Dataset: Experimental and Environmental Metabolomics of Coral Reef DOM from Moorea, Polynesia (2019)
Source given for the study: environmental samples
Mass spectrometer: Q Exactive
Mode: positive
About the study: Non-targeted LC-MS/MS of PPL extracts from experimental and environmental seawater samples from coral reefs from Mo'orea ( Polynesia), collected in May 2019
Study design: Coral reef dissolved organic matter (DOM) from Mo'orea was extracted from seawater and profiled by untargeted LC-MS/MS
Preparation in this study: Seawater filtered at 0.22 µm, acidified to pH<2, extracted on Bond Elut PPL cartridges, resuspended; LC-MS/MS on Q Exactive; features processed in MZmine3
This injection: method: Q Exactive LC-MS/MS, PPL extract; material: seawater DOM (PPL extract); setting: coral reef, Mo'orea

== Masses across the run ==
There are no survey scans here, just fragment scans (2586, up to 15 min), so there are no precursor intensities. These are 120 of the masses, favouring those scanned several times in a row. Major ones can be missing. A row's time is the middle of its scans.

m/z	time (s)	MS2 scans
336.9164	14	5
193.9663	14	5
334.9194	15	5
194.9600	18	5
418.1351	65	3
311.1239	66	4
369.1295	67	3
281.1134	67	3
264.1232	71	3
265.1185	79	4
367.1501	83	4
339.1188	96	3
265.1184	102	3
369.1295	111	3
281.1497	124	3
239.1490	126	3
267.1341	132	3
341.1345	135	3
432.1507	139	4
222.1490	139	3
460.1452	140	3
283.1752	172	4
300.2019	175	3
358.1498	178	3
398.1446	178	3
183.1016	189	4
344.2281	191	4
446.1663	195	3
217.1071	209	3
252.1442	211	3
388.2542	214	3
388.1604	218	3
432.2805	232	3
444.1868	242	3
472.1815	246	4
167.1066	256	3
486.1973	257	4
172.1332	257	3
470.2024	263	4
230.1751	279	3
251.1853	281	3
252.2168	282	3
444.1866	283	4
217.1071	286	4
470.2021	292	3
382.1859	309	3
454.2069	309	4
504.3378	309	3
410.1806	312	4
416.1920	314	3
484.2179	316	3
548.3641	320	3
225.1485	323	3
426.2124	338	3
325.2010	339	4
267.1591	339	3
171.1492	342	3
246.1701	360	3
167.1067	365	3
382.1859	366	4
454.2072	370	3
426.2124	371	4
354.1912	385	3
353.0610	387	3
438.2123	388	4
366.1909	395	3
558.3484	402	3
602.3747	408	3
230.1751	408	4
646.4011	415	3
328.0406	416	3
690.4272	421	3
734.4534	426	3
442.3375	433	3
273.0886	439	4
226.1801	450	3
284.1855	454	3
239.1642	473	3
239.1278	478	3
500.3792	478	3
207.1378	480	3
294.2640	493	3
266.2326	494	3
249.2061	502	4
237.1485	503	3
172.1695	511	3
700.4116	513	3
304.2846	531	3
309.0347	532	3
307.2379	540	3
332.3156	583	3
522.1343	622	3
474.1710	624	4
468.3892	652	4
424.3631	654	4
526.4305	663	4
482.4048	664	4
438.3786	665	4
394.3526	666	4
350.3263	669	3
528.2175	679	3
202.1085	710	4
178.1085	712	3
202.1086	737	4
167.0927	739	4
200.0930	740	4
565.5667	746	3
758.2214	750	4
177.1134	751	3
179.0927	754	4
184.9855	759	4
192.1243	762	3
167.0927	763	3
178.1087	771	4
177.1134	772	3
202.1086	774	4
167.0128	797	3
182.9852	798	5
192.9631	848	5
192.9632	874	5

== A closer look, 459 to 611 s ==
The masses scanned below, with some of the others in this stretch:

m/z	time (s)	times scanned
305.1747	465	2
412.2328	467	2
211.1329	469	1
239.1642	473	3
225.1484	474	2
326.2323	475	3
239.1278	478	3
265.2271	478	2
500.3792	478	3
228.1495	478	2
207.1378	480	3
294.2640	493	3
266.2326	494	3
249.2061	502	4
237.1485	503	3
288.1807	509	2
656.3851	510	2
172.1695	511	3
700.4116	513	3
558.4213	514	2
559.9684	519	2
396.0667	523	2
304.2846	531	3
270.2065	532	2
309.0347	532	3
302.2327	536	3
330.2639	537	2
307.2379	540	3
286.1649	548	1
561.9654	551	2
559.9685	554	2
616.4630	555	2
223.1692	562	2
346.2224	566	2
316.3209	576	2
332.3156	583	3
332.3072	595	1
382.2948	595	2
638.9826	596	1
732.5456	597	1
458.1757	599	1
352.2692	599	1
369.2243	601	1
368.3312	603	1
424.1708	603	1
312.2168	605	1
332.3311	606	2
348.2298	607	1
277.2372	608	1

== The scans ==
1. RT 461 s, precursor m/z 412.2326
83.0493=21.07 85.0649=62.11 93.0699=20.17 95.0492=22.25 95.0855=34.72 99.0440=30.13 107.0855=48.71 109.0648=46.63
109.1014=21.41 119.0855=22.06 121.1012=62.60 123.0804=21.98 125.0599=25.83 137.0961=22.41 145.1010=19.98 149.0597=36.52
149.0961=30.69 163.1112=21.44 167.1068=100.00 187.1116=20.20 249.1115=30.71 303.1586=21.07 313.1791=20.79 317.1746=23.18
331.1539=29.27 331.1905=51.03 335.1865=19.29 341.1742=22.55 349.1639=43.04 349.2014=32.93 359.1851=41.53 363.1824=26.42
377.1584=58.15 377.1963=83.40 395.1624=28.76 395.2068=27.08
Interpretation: Ion C21H34NO7+, likely [M+NH4]+ of C21H30O7; structure open.
Peak assignments:
m/z 83.0493 C5H7O+
m/z 85.0649 C5H9O+
m/z 93.0699 C7H9+
m/z 95.0492 C6H7O+
m/z 95.0855 C7H11+
m/z 99.0440 C5H7O2+
m/z 107.0855 C8H11+
m/z 109.0648 C7H9O+
m/z 109.1014 C8H13+
m/z 119.0855 C9H11+
m/z 121.1012 C9H13+
m/z 123.0804 C8H11O+
m/z 125.0599 C7H9O2+
m/z 137.0961 C9H13O+
m/z 145.1010 C11H13+
m/z 149.0597 C9H9O2+
m/z 149.0961 C10H13O+
m/z 163.1112 C11H15O+
m/z 167.1068 C10H15O2+
m/z 187.1116 C13H15O+
m/z 249.1115 C14H17O4+
m/z 303.1586 C18H23O4+
m/z 313.1791 C20H25O3+
m/z 317.1746 C19H25O4+
m/z 331.1539 C19H23O5+
m/z 331.1905 C20H27O4+
m/z 341.1742 C21H25O4+
m/z 349.1639 C19H25O6+
m/z 349.2014 C20H29O5+ (loss of CH5NO2)
m/z 359.1851 C21H27O5+ (loss of 2 H2O + NH3)
m/z 377.1963 C21H29O6+ (loss of H2O + NH3)
m/z 395.2068 C21H31O7+ (loss of NH3)

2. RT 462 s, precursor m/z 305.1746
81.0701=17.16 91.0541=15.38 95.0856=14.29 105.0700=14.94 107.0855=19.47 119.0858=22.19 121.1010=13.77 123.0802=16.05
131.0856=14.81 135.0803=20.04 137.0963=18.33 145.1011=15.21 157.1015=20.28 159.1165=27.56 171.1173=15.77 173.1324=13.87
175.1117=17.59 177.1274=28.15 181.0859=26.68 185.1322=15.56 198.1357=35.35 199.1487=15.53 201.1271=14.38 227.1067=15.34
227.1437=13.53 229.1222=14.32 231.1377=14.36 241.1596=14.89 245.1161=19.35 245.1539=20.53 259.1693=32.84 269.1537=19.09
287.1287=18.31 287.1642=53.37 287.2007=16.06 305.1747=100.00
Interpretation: Composition C18H25O4+; not identified further.
Peak assignments:
m/z 81.0701 C6H9+
m/z 91.0541 C7H7+
m/z 95.0856 C7H11+
m/z 105.0700 C8H9+
m/z 107.0855 C8H11+
m/z 119.0858 C9H11+
m/z 121.1010 C9H13+
m/z 123.0802 C8H11O+
m/z 131.0856 C10H11+
m/z 135.0803 C9H11O+
m/z 137.0963 C9H13O+
m/z 145.1011 C11H13+
m/z 157.1015 C12H13+
m/z 159.1165 C12H15+
m/z 171.1173 C13H15+
m/z 173.1324 C13H17+
m/z 175.1117 C12H15O+
m/z 177.1274 C12H17O+
m/z 181.0859 C10H13O3+
m/z 185.1322 C14H17+
m/z 199.1487 C15H19+
m/z 201.1271 C14H17O+
m/z 227.1067 C15H15O2+
m/z 227.1437 C16H19O+ (loss of C2H6O3)
m/z 229.1222 C15H17O2+ (loss of C3H8O2)
m/z 231.1377 C15H19O2+ (loss of C3H6O2)
m/z 241.1596 C17H21O+ (loss of CH2O2 + H2O)
m/z 245.1539 C16H21O2+ (loss of C2H4O2)
m/z 259.1693 C17H23O2+ (loss of CH2O2)
m/z 269.1537 C18H21O2+ (loss of 2 H2O)
m/z 287.1642 C18H23O3+ (loss of H2O)
m/z 305.1747 C18H25O4+ (precursor)

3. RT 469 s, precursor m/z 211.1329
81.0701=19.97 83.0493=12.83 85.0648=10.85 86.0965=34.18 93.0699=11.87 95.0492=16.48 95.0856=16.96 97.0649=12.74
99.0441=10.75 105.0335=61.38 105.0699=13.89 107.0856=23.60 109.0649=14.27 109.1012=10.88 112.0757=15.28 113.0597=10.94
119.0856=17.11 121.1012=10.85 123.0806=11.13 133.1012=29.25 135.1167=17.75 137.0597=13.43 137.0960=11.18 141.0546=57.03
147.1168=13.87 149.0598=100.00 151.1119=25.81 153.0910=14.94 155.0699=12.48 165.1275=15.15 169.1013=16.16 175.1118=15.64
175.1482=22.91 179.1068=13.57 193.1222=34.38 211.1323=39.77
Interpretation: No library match. No formula scored well. Precursor loses H2O to 193.1222, 2 H2O to 175.1118, CH2O2 to 165.1275, C2H4O2 to 151.1119. Small ions: 165.1275 C11H17O+, 155.0699 C8H11O3+, 153.0910 C9H13O2+, 151.1119 C10H15O+, 147.1168 C11H15+, 141.0546 C7H9O3+, 137.0960 C9H13O+, 137.0597 C8H9O2+, 135.1167 C10H15+, 133.1012 C10H13+, 123.0806 C8H11O+, 121.1012 C9H13+, 119.0856 C9H11+, 113.0597 C6H9O2+, 109.1012 C8H13+, 109.0649 C7H9O+, 107.0856 C8H11+, 105.0699 C8H9+, 99.0441 C5H7O2+, 97.0649 C6H9O+, 95.0856 C7H11+, 95.0492 C6H7O+, 93.0699 C7H9+, 86.0965 C5H12N+, 85.0648 C5H9O+, 83.0493 C5H7O+, 81.0701 C6H9+. Possible markers: 86.0965 (leucine or isoleucine immonium).

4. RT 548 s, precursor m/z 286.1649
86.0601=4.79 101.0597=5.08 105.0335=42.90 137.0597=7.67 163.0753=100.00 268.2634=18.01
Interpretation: Ion C14H24NO5+, likely [M+NH4]+ of C14H20O5; structure open. Some main peaks are unassigned, so the spectrum may be mixed.

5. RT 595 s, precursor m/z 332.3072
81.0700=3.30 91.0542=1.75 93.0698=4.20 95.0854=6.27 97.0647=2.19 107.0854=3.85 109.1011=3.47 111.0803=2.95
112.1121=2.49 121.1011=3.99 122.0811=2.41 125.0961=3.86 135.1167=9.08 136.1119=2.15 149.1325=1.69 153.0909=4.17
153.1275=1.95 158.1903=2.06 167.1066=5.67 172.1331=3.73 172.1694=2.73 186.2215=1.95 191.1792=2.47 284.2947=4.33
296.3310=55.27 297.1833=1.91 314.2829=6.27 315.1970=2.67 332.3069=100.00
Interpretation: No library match. No formula scored well. Precursor loses HCl to 296.3310. Small ions: 135.1167 C10H15+, 125.0961 C8H13O+, 121.1011 C9H13+, 111.0803 C7H11O+, 109.1011 C8H13+, 107.0854 C8H11+, 95.0854 C7H11+, 93.0698 C7H9+, 81.0700 C6H9+.

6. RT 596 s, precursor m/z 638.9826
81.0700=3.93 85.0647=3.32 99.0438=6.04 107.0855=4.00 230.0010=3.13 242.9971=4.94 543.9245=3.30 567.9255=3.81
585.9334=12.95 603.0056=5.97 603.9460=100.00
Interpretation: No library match. No formula scored well. Precursor loses H2O + NH3 to 603.9460. Small ions: 99.0438 C5H7O2+.

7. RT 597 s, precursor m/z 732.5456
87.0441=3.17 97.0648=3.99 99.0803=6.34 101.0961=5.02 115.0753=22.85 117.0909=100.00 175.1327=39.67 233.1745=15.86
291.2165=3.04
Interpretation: Likely PPG (12), CC(O)COC(C)COC(C)COC(C)COC(C)COC(C)COC(C)COC(C)COC(C)COC(C)COC(C)COC(C)CO (C36H74O13, [M+NH4]+). Likely class: Organooxygen compounds.
Peak assignments:
m/z 99.0803 C6H11O+
m/z 101.0961 C6H13O+
m/z 115.0753 C6H11O2+
m/z 117.0909 C6H13O2+
m/z 175.1327 C9H19O3+
m/z 233.1745 C12H25O4+
Ranked candidates for C36H74O13 [M+NH4]+:
PPG (12), CC(O)COC(C)COC(C)COC(C)COC(C)COC(C)COC(C)COC(C)COC(C)COC(C)COC(C)COC(C)CO: 0.89
other: 0.11

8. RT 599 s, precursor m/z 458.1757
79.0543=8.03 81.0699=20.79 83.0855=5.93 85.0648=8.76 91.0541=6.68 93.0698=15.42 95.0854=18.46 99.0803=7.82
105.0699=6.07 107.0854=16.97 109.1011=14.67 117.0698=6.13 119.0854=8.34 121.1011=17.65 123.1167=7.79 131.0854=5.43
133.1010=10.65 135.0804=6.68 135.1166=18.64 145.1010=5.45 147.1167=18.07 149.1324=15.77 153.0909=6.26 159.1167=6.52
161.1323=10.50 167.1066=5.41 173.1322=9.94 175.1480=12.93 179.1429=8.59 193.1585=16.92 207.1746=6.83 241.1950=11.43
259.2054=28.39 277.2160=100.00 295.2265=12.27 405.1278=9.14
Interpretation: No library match. Ranked ion formulas (unconfirmed): C21H33NO6PS+ 0.08. Small ions: 173.1322 C13H17+, 161.1323 C12H17+, 159.1167 C12H15+, 153.0909 C9H13O2+, 149.1324 C11H17+, 147.1167 C11H15+, 145.1010 C11H13+, 135.1166 C10H15+, 135.0804 C9H11O+, 133.1010 C10H13+, 131.0854 C10H11+, 123.1167 C9H15+, 121.1011 C9H13+, 119.0854 C9H11+, 117.0698 C9H9+, 109.1011 C8H13+, 107.0854 C8H11+, 105.0699 C8H9+, 99.0803 C6H11O+, 95.0854 C7H11+, 93.0698 C7H9+, 91.0541 C7H7+, 85.0648 C5H9O+, 83.0855 C6H11+, 81.0699 C6H9+, 79.0543 C6H7+.

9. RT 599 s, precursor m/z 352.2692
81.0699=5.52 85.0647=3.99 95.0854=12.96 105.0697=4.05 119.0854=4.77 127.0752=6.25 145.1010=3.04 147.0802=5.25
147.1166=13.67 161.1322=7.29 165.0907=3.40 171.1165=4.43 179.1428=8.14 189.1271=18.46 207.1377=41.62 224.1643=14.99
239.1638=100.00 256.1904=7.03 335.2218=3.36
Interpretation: Best ion formula, uncertain: C17H38NO6+. This ion alone may not settle the call.
Peak assignments:
m/z 81.0699 C6H9+
m/z 95.0854 C7H11+
m/z 105.0697 C8H9+
m/z 119.0854 C9H11+
m/z 127.0752 C7H11O2+
m/z 147.0802 C10H11O+
m/z 147.1166 C11H15+
m/z 161.1322 C12H17+
m/z 171.1165 C13H15+
m/z 179.1428 C12H19O+
m/z 189.1271 C13H17O+
m/z 239.1638 C14H23O3+
m/z 256.1904 C14H26NO3+

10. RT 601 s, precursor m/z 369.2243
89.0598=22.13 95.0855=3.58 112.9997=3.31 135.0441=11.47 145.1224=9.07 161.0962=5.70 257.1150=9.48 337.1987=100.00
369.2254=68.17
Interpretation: Ion C18H34NaO6+, likely [M+Na]+ of C18H34O6; structure open.
Peak assignments:
m/z 89.0598 C4H9O2+
m/z 135.0441 C8H7O2+
m/z 145.1224 C8H17O2+
m/z 161.0962 C11H13O+
m/z 337.1987 C17H30NaO5+ (loss of CH4O)
m/z 369.2254 C18H34NaO6+ (precursor)

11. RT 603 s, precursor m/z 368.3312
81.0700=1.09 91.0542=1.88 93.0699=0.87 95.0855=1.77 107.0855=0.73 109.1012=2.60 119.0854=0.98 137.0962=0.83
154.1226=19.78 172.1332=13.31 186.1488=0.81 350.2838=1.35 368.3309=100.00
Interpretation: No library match. No formula scored well. Small ions: 154.1226 C9H16NO+, 109.1012 C8H13+, 95.0855 C7H11+, 91.0542 C7H7+, 81.0700 C6H9+.

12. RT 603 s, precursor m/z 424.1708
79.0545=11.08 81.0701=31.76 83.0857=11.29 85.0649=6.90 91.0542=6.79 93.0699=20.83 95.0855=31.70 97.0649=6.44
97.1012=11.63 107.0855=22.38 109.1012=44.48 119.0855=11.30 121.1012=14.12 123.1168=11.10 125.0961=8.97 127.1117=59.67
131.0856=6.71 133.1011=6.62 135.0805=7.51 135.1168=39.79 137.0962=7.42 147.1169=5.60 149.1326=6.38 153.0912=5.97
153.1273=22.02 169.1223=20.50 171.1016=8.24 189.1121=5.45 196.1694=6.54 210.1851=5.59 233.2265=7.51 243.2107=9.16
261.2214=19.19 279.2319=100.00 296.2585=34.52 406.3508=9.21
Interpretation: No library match. No formula scored well. Small ions: 171.1016 C9H15O3+, 169.1223 C10H17O2+, 153.1273 C10H17O+, 153.0912 C9H13O2+, 149.1326 C11H17+, 147.1169 C11H15+, 137.0962 C9H13O+, 135.1168 C10H15+, 135.0805 C9H11O+, 133.1011 C10H13+, 131.0856 C10H11+, 127.1117 C8H15O+, 125.0961 C8H13O+, 123.1168 C9H15+, 121.1012 C9H13+, 119.0855 C9H11+, 109.1012 C8H13+, 107.0855 C8H11+, 97.1012 C7H13+, 97.0649 C6H9O+, 95.0855 C7H11+, 93.0699 C7H9+, 91.0542 C7H7+, 85.0649 C5H9O+, 83.0857 C6H11+, 81.0701 C6H9+, 79.0545 C6H7+.

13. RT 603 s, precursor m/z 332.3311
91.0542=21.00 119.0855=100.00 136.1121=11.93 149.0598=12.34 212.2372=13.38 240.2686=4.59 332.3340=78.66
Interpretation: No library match. Ranked ion formulas (unconfirmed): C23H42N+ 0.75. Under C23H42N+: fragment formulas: 240.2686 C16H34N+, 212.2372 C14H30N+, 136.1121 C9H14N+, 119.0855 C9H11+, 91.0542 C7H7+.

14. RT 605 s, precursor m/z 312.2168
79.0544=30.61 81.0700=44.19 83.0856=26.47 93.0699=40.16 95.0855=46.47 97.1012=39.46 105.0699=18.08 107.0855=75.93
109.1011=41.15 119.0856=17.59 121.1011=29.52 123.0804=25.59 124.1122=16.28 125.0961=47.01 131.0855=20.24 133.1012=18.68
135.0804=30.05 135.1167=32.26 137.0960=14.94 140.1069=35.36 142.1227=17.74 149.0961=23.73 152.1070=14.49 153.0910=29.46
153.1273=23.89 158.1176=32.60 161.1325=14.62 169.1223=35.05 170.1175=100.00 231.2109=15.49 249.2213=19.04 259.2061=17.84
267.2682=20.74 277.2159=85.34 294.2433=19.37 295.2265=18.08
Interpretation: Best ion formula, uncertain: C17H30NO4+.
Peak assignments:
m/z 79.0544 C6H7+
m/z 81.0700 C6H9+
m/z 83.0856 C6H11+
m/z 93.0699 C7H9+
m/z 95.0855 C7H11+
m/z 97.1012 C7H13+
m/z 105.0699 C8H9+
m/z 107.0855 C8H11+
m/z 109.1011 C8H13+
m/z 119.0856 C9H11+
m/z 121.1011 C9H13+
m/z 123.0804 C8H11O+
m/z 125.0961 C8H13O+
m/z 131.0855 C10H11+
m/z 133.1012 C10H13+
m/z 135.0804 C9H11O+
m/z 135.1167 C10H15+
m/z 137.0960 C9H13O+
m/z 149.0961 C10H13O+
m/z 152.1070 C9H14NO+
m/z 153.0910 C9H13O2+
m/z 153.1273 C10H17O+
m/z 158.1176 C8H16NO2+
m/z 161.1325 C12H17+
m/z 169.1223 C10H17O2+
m/z 170.1175 C9H16NO2+

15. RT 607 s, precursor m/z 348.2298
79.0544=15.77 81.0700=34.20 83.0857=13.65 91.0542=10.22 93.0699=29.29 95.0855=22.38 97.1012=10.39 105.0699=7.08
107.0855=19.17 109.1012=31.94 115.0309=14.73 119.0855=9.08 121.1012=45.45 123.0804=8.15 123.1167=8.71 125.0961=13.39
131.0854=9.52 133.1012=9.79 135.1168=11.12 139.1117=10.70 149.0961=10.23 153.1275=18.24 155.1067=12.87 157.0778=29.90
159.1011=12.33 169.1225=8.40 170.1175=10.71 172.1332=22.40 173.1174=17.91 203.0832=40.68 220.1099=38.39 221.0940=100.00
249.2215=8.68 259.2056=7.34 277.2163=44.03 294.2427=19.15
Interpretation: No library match. Ranked ion formulas (unconfirmed): C17H35NO4P+ 0.11. Small ions: 173.1174 C9H17O3+, 172.1332 C9H18NO2+, 170.1175 C9H16NO2+, 169.1225 C10H17O2+, 155.1067 C9H15O2+, 153.1275 C10H17O+, 149.0961 C10H13O+, 139.1117 C9H15O+, 135.1168 C10H15+, 133.1012 C10H13+, 131.0854 C10H11+, 125.0961 C8H13O+, 123.1167 C9H15+, 123.0804 C8H11O+, 121.1012 C9H13+, 119.0855 C9H11+, 109.1012 C8H13+, 107.0855 C8H11+, 105.0699 C8H9+, 97.1012 C7H13+, 95.0855 C7H11+, 93.0699 C7H9+, 91.0542 C7H7+, 83.0857 C6H11+, 81.0700 C6H9+, 79.0544 C6H7+.

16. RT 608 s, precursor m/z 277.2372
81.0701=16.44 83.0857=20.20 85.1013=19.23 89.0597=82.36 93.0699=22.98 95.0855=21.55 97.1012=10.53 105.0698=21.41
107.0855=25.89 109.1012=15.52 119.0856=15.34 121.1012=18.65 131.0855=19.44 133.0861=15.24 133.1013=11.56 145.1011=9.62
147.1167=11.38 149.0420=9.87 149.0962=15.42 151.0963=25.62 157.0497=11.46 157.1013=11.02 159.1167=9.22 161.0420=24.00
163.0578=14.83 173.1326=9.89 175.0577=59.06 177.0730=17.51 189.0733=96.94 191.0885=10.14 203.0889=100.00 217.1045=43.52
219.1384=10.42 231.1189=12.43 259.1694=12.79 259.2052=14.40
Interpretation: Ion C15H33O4+, likely [M+H]+ of C15H32O4; structure open.

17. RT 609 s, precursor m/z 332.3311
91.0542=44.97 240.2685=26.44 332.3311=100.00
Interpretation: Benzyl-dimethyl-tetradecylammonium, CCCCCCCCCCCCCC[N+](C)(C)Cc1ccccc1 or a close isomer (C23H42N, [M]+). Likely class: Benzene and substituted derivatives.
Peak assignments:
m/z 91.0542 C7H7+
m/z 240.2685 C16H34N+ (loss of C7H8)
m/z 332.3311 C23H42N+ (precursor)

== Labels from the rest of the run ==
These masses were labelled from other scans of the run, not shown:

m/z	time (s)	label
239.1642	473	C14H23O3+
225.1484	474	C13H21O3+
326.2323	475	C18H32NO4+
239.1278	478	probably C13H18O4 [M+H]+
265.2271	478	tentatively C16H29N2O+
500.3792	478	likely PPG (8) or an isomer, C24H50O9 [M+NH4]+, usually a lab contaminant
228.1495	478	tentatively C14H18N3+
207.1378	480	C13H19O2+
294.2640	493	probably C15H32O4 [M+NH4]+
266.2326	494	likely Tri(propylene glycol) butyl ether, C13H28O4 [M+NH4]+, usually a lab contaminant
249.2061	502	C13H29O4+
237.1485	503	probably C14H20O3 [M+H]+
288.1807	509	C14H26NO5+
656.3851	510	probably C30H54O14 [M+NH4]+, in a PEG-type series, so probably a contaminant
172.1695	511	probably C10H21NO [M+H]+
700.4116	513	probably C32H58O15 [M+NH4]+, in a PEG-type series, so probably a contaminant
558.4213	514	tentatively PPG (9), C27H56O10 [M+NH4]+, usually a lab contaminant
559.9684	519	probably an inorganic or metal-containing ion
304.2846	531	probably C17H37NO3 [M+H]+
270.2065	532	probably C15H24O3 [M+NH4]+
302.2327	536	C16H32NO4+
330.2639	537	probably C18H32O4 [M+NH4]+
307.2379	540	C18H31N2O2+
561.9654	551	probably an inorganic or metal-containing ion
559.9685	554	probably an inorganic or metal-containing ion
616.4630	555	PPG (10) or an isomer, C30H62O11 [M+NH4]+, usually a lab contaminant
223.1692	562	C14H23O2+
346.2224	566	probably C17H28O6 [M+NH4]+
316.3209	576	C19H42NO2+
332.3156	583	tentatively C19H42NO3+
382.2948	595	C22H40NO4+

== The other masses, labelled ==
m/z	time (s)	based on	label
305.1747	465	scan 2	C18H25O4+
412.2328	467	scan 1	probably C21H30O7 [M+NH4]+
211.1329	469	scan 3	no label
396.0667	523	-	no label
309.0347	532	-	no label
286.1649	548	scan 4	probably C14H20O5 [M+NH4]+ (the spectrum may be mixed)
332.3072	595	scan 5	no label
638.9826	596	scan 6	no label
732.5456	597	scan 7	likely PPG (12), C36H74O13 [M+NH4]+, usually a lab contaminant
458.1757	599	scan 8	no label
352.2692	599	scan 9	tentatively C17H38NO6+
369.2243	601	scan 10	probably C18H34O6 [M+Na]+
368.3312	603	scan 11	no label
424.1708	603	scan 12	no label
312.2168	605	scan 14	tentatively C17H30NO4+
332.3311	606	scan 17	Benzyl-dimethyl-tetradecylammonium or an isomer, C23H42N [M]+, usually a lab contaminant
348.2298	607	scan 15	no label
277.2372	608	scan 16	probably C15H32O4 [M+H]+